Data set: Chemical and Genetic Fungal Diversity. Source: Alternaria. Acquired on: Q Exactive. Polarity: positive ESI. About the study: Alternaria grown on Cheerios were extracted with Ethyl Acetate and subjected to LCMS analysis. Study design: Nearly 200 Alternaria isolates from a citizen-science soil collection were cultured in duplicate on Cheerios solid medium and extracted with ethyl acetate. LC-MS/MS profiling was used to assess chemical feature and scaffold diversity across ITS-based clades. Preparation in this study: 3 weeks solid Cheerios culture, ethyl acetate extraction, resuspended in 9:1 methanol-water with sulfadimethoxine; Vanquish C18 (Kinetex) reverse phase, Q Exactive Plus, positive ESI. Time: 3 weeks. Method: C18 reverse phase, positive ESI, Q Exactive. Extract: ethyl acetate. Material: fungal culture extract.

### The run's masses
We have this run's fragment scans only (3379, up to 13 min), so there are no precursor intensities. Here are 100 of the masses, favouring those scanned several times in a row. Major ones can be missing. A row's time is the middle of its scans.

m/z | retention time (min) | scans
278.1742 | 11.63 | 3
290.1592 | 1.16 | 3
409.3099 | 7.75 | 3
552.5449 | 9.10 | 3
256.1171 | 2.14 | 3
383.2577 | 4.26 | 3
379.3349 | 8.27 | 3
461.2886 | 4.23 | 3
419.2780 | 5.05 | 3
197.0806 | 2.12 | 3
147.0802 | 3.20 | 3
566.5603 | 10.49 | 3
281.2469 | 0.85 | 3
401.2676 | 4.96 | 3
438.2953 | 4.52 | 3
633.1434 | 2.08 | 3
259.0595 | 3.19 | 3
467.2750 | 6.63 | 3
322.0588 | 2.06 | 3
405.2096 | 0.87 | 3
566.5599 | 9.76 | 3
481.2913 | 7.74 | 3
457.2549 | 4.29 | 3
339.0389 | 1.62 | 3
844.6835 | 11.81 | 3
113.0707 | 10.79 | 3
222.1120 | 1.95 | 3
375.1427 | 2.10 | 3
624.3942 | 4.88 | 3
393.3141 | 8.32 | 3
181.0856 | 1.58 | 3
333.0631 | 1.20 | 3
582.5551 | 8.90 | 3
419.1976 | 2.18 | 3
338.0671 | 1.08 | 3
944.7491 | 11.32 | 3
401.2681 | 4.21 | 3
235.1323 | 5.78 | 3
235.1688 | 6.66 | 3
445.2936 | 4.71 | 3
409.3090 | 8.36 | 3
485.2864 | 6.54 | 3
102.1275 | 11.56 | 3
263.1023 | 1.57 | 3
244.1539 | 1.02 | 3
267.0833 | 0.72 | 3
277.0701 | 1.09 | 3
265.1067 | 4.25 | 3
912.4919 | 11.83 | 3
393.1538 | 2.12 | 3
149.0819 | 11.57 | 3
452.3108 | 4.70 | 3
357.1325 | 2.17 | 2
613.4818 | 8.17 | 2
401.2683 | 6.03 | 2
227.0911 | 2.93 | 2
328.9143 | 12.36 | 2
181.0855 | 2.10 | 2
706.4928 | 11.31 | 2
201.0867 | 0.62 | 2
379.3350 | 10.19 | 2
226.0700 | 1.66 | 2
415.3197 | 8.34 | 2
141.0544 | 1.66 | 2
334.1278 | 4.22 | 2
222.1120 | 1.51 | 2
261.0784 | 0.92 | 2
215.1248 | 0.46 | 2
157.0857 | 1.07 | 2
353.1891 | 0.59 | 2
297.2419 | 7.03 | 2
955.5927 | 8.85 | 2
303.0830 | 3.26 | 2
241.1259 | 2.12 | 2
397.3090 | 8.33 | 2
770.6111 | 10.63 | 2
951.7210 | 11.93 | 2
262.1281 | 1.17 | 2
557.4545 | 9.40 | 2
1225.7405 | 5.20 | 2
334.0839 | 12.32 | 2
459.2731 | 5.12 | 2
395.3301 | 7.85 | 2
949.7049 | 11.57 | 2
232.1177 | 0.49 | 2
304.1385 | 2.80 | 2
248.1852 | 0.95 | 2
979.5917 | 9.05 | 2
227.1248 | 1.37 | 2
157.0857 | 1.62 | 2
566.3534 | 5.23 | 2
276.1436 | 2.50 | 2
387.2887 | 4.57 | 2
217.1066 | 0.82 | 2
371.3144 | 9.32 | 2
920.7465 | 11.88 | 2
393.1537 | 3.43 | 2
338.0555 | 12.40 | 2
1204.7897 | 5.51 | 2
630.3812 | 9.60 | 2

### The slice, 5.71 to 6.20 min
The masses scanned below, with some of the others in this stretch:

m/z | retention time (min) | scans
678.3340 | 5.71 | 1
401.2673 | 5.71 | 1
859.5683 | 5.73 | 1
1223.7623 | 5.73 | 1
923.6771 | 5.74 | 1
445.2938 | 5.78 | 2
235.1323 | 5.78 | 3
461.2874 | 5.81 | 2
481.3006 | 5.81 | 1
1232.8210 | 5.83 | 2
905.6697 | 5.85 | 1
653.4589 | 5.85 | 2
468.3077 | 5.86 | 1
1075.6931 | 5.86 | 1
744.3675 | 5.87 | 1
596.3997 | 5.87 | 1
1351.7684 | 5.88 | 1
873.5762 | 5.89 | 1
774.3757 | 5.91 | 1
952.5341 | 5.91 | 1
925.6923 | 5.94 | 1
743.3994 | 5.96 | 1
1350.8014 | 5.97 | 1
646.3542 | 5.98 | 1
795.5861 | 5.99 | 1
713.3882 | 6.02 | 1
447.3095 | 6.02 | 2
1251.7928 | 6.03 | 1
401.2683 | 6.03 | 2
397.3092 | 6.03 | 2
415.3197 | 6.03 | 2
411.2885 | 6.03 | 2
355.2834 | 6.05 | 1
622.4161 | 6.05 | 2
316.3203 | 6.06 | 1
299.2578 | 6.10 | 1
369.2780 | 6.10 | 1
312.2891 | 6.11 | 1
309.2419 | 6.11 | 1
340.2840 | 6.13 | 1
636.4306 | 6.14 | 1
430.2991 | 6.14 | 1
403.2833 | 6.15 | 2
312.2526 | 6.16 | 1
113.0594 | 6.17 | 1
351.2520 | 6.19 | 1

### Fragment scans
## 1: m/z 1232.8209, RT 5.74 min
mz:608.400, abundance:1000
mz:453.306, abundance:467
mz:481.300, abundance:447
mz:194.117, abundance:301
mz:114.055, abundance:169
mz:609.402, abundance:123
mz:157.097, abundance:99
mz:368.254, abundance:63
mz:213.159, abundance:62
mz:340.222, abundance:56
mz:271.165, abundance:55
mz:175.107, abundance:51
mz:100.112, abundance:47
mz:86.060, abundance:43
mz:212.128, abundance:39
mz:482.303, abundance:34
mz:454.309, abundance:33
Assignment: C62H110N11O14+; most likely C31H53N5O7 as [2M+NH4]+. No structure assigned. Likely class: Peptidomimetics. Another ion of the same compound would help confirm this.
Peak formulas, by exact mass:
86.060 = C4H8NO+
100.112 = C6H14N+
114.055 = C5H8NO2+
157.097 = C7H13N2O2+
175.107 = C7H15N2O3+
194.117 = C11H16NO2+
213.159 = C11H21N2O2+
271.165 = C13H23N2O4+
340.222 = C17H30N3O4+
368.254 = C19H34N3O4+

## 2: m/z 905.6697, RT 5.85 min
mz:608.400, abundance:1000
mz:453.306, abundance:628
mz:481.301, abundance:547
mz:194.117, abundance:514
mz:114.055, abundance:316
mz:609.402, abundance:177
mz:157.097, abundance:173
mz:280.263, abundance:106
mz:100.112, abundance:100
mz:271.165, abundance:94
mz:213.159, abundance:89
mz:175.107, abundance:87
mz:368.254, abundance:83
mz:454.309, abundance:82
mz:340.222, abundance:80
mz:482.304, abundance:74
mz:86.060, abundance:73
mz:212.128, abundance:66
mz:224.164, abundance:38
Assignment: Low-mass fragments fit 157.097 C7H13N2O2+, 114.055 C5H8NO2+, 100.112 C6H14N+, 86.060 C4H8NO+.

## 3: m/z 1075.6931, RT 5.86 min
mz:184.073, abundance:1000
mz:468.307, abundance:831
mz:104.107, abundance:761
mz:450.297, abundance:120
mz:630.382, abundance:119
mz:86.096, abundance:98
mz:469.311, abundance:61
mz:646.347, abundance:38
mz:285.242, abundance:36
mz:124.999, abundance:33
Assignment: Low-mass fragments fit 104.107 C5H14NO+, 86.096 C5H12N+.

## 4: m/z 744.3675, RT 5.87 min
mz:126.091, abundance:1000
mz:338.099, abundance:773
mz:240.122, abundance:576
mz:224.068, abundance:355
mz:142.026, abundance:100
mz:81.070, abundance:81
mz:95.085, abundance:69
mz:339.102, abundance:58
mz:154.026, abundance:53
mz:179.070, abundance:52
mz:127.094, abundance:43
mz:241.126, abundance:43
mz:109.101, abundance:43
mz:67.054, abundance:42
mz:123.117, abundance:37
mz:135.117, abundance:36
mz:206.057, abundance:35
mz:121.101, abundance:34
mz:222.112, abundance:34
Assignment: Low-mass fragments fit 126.091 C7H12NO+, 95.085 C7H11+, 81.070 C6H9+.

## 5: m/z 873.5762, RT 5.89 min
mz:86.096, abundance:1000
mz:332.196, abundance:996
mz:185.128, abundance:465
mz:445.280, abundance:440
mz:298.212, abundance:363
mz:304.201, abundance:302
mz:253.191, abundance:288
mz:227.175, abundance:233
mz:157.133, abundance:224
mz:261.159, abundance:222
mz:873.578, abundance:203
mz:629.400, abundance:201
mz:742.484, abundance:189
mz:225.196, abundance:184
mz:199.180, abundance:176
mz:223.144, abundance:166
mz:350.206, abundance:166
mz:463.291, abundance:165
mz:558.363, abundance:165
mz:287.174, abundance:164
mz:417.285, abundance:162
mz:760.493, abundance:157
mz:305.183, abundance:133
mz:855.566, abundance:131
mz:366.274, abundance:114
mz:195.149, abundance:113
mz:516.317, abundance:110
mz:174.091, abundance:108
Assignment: Mass differences fit H2O to 855.566. Low-mass fragments fit 157.133 C8H17N2O+, 86.096 C5H12N+.

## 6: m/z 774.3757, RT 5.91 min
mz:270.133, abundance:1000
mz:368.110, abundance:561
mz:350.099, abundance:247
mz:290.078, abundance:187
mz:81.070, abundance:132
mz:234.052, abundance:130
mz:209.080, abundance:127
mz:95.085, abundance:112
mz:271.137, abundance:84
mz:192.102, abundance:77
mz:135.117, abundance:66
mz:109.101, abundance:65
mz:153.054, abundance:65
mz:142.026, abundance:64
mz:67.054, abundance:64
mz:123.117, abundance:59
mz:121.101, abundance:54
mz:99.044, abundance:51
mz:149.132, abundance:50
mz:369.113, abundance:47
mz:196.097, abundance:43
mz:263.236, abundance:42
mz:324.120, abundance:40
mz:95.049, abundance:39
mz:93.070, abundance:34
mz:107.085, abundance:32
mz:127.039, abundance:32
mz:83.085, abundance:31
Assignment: Low-mass fragments fit 153.054 C8H9O3+, 149.132 C11H17+, 135.117 C10H15+, 123.117 C9H15+, 121.101 C9H13+, 109.101 C8H13+, 99.044 C5H7O2+, 95.085 C7H11+, 81.070 C6H9+, 67.054 C5H7+.

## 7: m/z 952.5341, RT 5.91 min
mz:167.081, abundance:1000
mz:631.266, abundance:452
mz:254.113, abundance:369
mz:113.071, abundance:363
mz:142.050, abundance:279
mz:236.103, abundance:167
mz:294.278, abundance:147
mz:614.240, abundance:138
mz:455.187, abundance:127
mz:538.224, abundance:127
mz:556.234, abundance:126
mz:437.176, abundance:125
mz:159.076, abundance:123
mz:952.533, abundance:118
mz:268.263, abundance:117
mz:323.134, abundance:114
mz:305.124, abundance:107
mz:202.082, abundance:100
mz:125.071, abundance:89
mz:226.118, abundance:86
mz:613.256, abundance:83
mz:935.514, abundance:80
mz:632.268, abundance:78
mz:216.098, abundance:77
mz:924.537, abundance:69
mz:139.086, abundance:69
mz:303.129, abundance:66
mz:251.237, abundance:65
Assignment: Low-mass fragments fit 167.081 C8H11N2O2+, 159.076 C6H11N2O3+, 142.050 C6H8NO3+, 139.086 C7H11N2O+, 125.071 C6H9N2O+, 113.071 C5H9N2O+.

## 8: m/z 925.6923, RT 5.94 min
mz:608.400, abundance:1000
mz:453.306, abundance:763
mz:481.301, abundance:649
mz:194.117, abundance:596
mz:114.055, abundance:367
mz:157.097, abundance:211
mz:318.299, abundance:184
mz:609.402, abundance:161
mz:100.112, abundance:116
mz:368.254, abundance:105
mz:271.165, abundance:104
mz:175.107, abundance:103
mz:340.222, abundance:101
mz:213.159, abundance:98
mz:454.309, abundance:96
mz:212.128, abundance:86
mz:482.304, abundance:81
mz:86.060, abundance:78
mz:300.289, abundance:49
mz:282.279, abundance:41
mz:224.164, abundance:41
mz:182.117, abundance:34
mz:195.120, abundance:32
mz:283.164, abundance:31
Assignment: Low-mass fragments fit 157.097 C7H13N2O2+, 114.055 C5H8NO2+, 100.112 C6H14N+, 86.060 C4H8NO+.

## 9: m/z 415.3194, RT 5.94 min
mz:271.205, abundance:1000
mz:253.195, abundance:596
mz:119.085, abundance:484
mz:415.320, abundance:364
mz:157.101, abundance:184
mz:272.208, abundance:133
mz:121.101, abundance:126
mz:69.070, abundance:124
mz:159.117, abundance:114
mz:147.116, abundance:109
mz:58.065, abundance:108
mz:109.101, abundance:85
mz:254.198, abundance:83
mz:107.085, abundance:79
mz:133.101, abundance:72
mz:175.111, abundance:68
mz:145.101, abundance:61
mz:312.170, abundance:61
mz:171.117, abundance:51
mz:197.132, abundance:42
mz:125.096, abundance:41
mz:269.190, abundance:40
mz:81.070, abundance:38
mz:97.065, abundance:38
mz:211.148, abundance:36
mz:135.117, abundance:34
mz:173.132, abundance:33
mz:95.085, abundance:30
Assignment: Likely diosgenin, CC1CCC2(OC1)OC1CC3C4CC=C5CC(O)CCC5(C)C4CCC3(C)C1C2C or a close isomer (C27H42O3, [M+H]+).
Candidates for C27H42O3 [M+H]+, with the chance of each:
diosgenin, CC1CCC2(OC1)OC1CC3C4CC=C5CC(O)CCC5(C)C4CCC3(C)C1C2C, p=0.23
CC1CCC2(OC1)OC1CC3C4CC(O)C5CC=CCC5(C)C4CCC3(C)C1C2C, p=0.07
Pseudodiosgenin, CC1=C(CCC(C)CO)OC2CC3C4CC=C5CC(O)CCC5(C)C4CCC3(C)C12, p=0.04
not listed, p=0.66
Peak formulas, by exact mass:
69.070 = C5H9+
107.085 = C8H11+
109.101 = C8H13+
119.085 = C9H11+
121.101 = C9H13+
125.096 = C8H13O+
133.101 = C10H13+
145.101 = C11H13+
147.116 = C11H15+
157.101 = C12H13+
159.117 = C12H15+
171.117 = C13H15+
175.111 = C12H15O+
197.132 = C15H17+
253.195 = C19H25+ (loss of C8H18O3)
271.205 = C19H27O+ (loss of C8H16O2)
415.320 = precursor

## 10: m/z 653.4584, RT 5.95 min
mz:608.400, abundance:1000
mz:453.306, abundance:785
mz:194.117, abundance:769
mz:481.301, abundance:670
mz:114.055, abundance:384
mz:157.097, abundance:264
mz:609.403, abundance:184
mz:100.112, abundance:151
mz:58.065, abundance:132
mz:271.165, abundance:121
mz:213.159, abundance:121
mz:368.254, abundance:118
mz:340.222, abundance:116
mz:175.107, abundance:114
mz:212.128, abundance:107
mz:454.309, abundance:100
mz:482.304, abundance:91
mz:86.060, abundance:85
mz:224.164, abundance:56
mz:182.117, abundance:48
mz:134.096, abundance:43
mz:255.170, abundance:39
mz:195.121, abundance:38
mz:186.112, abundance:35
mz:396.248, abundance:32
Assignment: Ion formula probably C33H61N6O7+.
Peak formulas, by exact mass:
58.065 = C3H8N+
86.060 = C4H8NO+
100.112 = C6H14N+
114.055 = C5H8NO2+
134.096 = C9H12N+
157.097 = C7H13N2O2+
175.107 = C7H15N2O3+
182.117 = C10H16NO2+
194.117 = C11H16NO2+
212.128 = C11H18NO3+
213.159 = C11H21N2O2+
224.164 = C13H22NO2+
271.165 = C13H23N2O4+
340.222 = C17H30N3O4+
368.254 = C19H34N3O4+
453.306 = C23H41N4O5+
481.301 = C24H41N4O6+ (loss of C9H20N2O)
608.400 = C31H54N5O7+ (loss of C2H7N)

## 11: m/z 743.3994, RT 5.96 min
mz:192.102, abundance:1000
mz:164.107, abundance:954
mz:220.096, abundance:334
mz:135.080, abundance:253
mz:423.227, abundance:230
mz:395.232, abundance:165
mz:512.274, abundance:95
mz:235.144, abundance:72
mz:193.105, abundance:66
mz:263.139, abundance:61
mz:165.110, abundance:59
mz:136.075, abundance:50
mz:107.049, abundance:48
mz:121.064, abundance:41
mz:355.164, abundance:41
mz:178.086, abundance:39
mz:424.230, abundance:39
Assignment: Ion formula probably C42H55N4O8+.
Peak formulas, by exact mass:
107.049 = C7H7O+
121.064 = C8H9O+
135.080 = C9H11O+
136.075 = C8H10NO+
164.107 = C10H14NO+
192.102 = C11H14NO2+
220.096 = C12H14NO3+
235.144 = C13H19N2O2+
263.139 = C14H19N2O3+
355.164 = C20H23N2O4+
395.232 = C24H31N2O3+
423.227 = C25H31N2O4+
512.274 = C28H38N3O6+

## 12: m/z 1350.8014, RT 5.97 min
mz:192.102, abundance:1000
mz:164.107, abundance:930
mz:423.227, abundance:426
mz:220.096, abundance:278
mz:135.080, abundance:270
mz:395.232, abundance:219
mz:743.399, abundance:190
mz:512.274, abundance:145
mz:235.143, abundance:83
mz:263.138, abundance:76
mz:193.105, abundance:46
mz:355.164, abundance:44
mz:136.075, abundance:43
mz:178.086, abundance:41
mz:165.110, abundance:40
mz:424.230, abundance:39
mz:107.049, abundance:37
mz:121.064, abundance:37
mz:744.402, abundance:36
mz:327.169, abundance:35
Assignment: Low-mass fragments fit 164.107 C10H14NO+, 135.080 C9H11O+.

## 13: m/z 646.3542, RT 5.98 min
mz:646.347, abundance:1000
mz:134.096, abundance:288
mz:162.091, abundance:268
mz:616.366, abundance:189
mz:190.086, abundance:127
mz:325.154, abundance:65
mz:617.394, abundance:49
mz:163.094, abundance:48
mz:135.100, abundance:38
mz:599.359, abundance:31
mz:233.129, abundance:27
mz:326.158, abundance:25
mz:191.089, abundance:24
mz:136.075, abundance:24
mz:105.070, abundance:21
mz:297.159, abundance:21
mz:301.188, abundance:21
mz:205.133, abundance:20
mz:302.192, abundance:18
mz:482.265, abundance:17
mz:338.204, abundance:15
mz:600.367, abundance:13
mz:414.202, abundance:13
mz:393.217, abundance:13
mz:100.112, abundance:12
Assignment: Low-mass fragments fit 136.075 C8H10NO+, 134.096 C9H12N+, 105.070 C8H9+.

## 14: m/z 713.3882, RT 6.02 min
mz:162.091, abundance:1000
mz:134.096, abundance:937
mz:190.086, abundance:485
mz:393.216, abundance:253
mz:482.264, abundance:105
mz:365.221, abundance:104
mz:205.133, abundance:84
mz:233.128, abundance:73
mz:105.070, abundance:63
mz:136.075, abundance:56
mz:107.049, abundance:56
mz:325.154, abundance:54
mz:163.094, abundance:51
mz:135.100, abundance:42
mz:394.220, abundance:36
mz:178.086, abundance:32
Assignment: Ion formula probably C41H53N4O7+.
Peak formulas, by exact mass:
105.070 = C8H9+
107.049 = C7H7O+
134.096 = C9H12N+
136.075 = C8H10NO+
162.091 = C10H12NO+
190.086 = C11H12NO2+
205.133 = C12H17N2O+
233.128 = C13H17N2O2+
325.154 = C19H21N2O3+
365.221 = C23H29N2O2+
393.216 = C24H29N2O3+
482.264 = C27H36N3O5+

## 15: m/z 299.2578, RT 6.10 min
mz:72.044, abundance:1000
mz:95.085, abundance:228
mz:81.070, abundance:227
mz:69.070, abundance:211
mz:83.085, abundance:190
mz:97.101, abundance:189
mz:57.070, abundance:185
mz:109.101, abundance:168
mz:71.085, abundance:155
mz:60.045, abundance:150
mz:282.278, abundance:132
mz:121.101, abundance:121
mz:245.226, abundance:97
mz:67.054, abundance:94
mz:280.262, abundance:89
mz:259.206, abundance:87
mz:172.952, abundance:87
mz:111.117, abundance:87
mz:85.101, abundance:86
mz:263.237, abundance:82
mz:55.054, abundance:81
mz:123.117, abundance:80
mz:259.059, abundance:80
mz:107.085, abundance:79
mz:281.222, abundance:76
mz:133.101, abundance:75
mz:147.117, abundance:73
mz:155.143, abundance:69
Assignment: C18H35O3+; most likely C18H34O3 as [M+H]+. No structure assigned.
Candidates for C18H34O3 [M+H]+, with the chance of each:
FA 18:1+1O, CCCCCCCCC1OC1CCCCCCCC(=O)O, p=0.08
not listed, p=0.92
Peak formulas, by exact mass:
55.054 = C4H7+
57.070 = C4H9+
67.054 = C5H7+
69.070 = C5H9+
71.085 = C5H11+
81.070 = C6H9+
83.085 = C6H11+
85.101 = C6H13+
95.085 = C7H11+
97.101 = C7H13+
107.085 = C8H11+
109.101 = C8H13+ (loss of C10H22O3)
111.117 = C8H15+ (loss of C10H20O3)
121.101 = C9H13+
123.117 = C9H15+ (loss of C9H20O3)
133.101 = C10H13+
147.117 = C11H15+
155.143 = C10H19O+ (loss of C8H16O2)
245.226 = C18H29+ (loss of 3 H2O)
263.237 = C18H31O+ (loss of 2 H2O)

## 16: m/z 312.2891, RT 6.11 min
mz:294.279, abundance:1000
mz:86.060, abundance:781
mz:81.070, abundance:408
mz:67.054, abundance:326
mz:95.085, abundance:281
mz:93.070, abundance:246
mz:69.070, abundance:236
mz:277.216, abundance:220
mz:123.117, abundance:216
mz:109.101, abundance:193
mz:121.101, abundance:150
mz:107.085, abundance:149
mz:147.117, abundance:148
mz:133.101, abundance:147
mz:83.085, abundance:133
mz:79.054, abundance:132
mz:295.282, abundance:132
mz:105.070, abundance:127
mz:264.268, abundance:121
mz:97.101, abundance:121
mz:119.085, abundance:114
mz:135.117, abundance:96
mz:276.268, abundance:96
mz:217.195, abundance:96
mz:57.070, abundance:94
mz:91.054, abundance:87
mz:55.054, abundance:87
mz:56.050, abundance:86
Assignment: A weak lead: SPB 19:2;O2, C19H37NO2, [M+H]+.
Peak formulas, by exact mass:
55.054 = C4H7+
56.050 = C3H6N+
57.070 = C4H9+
67.054 = C5H7+
69.070 = C5H9+
79.054 = C6H7+
81.070 = C6H9+
83.085 = C6H11+
86.060 = C4H8NO+
91.054 = C7H7+
93.070 = C7H9+
95.085 = C7H11+
97.101 = C7H13+
105.070 = C8H9+
107.085 = C8H11+
109.101 = C8H13+
119.085 = C9H11+
121.101 = C9H13+
123.117 = C9H15+ (loss of C10H23NO2)
133.101 = C10H13+
135.117 = C10H15+
147.117 = C11H15+
217.195 = C16H25+
264.268 = C18H34N+ (loss of CH4O2)
276.268 = C19H34N+ (loss of 2 H2O)
294.279 = C19H36NO+ (loss of H2O)

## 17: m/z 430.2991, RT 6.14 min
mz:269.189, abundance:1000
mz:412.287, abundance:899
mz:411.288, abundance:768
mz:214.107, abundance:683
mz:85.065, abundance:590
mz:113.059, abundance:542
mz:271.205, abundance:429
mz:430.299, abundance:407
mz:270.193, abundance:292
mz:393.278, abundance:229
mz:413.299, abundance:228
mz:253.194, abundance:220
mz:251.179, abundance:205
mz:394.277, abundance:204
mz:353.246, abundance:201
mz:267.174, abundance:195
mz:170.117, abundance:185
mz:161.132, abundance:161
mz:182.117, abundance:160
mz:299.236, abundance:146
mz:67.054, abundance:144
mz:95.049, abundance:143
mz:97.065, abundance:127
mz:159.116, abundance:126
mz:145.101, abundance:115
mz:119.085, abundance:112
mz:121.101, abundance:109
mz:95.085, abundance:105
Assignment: Low-mass fragments fit 170.117 C9H16NO2+, 161.132 C12H17+, 159.116 C12H15+, 145.101 C11H13+, 121.101 C9H13+, 119.085 C9H11+, 113.059 C6H9O2+, 97.065 C6H9O+, 95.085 C7H11+, 95.049 C6H7O+, 85.065 C5H9O+, 67.054 C5H7+.

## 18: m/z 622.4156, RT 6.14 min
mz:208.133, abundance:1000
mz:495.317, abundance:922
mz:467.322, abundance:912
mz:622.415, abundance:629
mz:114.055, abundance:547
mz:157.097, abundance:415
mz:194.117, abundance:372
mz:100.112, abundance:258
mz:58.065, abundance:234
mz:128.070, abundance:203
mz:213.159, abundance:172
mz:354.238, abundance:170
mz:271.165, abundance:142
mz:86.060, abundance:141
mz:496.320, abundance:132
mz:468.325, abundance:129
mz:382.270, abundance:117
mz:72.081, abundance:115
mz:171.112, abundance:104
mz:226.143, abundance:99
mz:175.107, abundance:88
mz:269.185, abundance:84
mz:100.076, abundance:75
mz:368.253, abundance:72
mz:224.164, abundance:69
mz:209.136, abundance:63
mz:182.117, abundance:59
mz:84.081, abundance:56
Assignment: Tentatively Homodestcardin, CCC(C)C1NC(=O)C2C(C)CCN2C(=O)C(CC(C)C)OC(=O)CCNC(=O)C(C)N(C)C(=O)C(C(C)CC)N(C)C1=O or a related isomer (C32H55N5O7, [M+H]+). Likely class: Peptidomimetics.
Candidates for C32H55N5O7 [M+H]+, with the chance of each:
Homodestcardin, CCC(C)C1NC(=O)C2C(C)CCN2C(=O)C(CC(C)C)OC(=O)CCNC(=O)C(C)N(C)C(=O)C(C(C)CC)N(C)C1=O, p=0.38
CCC(C)C1C(=O)N(C)C(C)C(=O)NCCC(=O)OC(CC(C)C)C(=O)N2CCCC2C(=O)NC(C)(C(C)CC)C(=O)N1C, p=0.06
CCC(C)C1NC(=O)C2C(C)CCN2C(=O)C(C(C)CC)OC(=O)CCNC(=O)C(C)N(C)C(=O)C(C(C)CC)N(C)C1=O (in silico), p=0.03
not listed, p=0.53
Peak formulas, by exact mass:
58.065 = C3H8N+
72.081 = C4H10N+
84.081 = C5H10N+
86.060 = C4H8NO+
100.076 = C5H10NO+
100.112 = C6H14N+
114.055 = C5H8NO2+
128.070 = C6H10NO2+
157.097 = C7H13N2O2+
171.112 = C8H15N2O2+
175.107 = C7H15N2O3+
182.117 = C10H16NO2+
194.117 = C11H16NO2+
208.133 = C12H18NO2+
213.159 = C11H21N2O2+
224.164 = C13H22NO2+
226.143 = C12H20NO3+
269.185 = C14H25N2O3+
271.165 = C13H23N2O4+
354.238 = C18H32N3O4+
368.253 = C19H34N3O4+
382.270 = C20H36N3O4+
467.322 = C24H43N4O5+ (loss of C8H13NO2)
495.317 = C25H43N4O6+ (loss of C7H13NO)
622.415 = precursor

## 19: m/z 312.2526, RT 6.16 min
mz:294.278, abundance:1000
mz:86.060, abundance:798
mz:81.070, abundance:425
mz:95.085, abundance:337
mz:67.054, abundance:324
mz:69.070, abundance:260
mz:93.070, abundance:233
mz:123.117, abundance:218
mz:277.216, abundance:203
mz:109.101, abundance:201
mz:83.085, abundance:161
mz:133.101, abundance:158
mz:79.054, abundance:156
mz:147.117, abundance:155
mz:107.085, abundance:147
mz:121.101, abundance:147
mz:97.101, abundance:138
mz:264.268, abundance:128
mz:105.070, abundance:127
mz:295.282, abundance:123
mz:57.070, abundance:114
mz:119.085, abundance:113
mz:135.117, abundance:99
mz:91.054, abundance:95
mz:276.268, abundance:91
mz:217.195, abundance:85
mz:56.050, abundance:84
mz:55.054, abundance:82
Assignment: The ion is C18H34NO3+.
Peak formulas, by exact mass:
55.054 = C4H7+
57.070 = C4H9+
67.054 = C5H7+
69.070 = C5H9+
79.054 = C6H7+
81.070 = C6H9+
83.085 = C6H11+
91.054 = C7H7+
93.070 = C7H9+
95.085 = C7H11+
97.101 = C7H13+
105.070 = C8H9+
107.085 = C8H11+
109.101 = C8H13+
119.085 = C9H11+
121.101 = C9H13+ (loss of C9H21NO3)
123.117 = C9H15+ (loss of C9H19NO3)
133.101 = C10H13+
135.117 = C10H15+ (loss of C8H19NO3)
147.117 = C11H15+
217.195 = C16H25+
277.216 = C18H29O2+ (loss of H2O + NH3)

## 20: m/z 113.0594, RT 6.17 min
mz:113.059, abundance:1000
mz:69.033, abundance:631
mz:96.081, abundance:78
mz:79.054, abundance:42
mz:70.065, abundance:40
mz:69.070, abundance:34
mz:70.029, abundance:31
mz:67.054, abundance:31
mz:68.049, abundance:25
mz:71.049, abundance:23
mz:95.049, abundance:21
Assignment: Tentatively (Hydroxyethyl)methacrylate, C=C(C)C(=O)OCCO (C6H10O3, [M+H-H2O]+).
Candidates for C6H10O3 [M+H-H2O]+, with the chance of each:
(Hydroxyethyl)methacrylate, C=C(C)C(=O)OCCO, p=0.67
not listed, p=0.33
Peak formulas, by exact mass:
67.054 = C5H7+ (loss of CH2O2)
69.033 = C4H5O+ (loss of C2H4O)
69.070 = C5H9+ (loss of CO2)
113.059 = precursor

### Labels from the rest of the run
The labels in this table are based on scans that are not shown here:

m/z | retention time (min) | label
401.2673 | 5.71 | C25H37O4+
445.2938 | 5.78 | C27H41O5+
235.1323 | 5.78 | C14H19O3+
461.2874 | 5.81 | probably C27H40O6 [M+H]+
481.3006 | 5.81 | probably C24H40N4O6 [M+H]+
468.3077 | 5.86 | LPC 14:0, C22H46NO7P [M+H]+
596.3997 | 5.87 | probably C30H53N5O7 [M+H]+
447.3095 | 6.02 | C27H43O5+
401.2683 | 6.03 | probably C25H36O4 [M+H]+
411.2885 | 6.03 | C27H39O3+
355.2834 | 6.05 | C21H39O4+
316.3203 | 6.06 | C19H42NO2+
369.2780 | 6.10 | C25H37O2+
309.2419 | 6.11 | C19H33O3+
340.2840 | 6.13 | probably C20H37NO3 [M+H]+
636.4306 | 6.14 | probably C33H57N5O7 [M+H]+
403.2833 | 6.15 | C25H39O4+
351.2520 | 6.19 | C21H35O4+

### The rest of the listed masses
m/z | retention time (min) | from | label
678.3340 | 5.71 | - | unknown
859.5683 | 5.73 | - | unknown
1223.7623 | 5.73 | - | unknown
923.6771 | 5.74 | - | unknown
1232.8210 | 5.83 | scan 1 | probably C31H53N5O7 [2M+NH4]+
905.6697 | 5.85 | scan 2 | unknown
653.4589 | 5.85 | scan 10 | tentatively C33H61N6O7+
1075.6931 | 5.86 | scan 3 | unknown
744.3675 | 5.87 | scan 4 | unknown
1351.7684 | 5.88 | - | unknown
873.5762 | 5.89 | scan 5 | unknown
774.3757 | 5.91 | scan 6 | unknown
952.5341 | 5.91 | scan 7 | unknown
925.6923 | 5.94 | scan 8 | unknown
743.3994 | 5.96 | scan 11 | tentatively C42H55N4O8+
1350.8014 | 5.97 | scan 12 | unknown
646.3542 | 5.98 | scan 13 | unknown
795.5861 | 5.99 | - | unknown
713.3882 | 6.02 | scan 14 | tentatively C41H53N4O7+
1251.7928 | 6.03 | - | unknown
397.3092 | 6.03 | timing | probably [M+H-H2O]+ of the molecule that gives 415.3197 (likely diosgenin or an isomer)
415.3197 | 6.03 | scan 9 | likely diosgenin or an isomer, C27H42O3 [M+H]+
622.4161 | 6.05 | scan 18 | tentatively Homodestcardin or an isomer, C32H55N5O7 [M+H]+
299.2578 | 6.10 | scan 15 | probably C18H34O3 [M+H]+
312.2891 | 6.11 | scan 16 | tentatively SPB 19:2;O2, C19H37NO2 [M+H]+
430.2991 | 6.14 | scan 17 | unknown
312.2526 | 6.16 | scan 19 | C18H34NO3+
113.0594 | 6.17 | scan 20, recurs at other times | tentatively (Hydroxyethyl)methacrylate, C6H10O3 [M+H-H2O]+, usually a lab contaminant (perhaps background, or a peak's tail)

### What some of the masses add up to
- At 6.03 min, 2 masses probably come from one molecule, likely diosgenin or an isomer (C27H42O3): 415.3197 [M+H]+ and 397.3092 [M+H-H2O]+.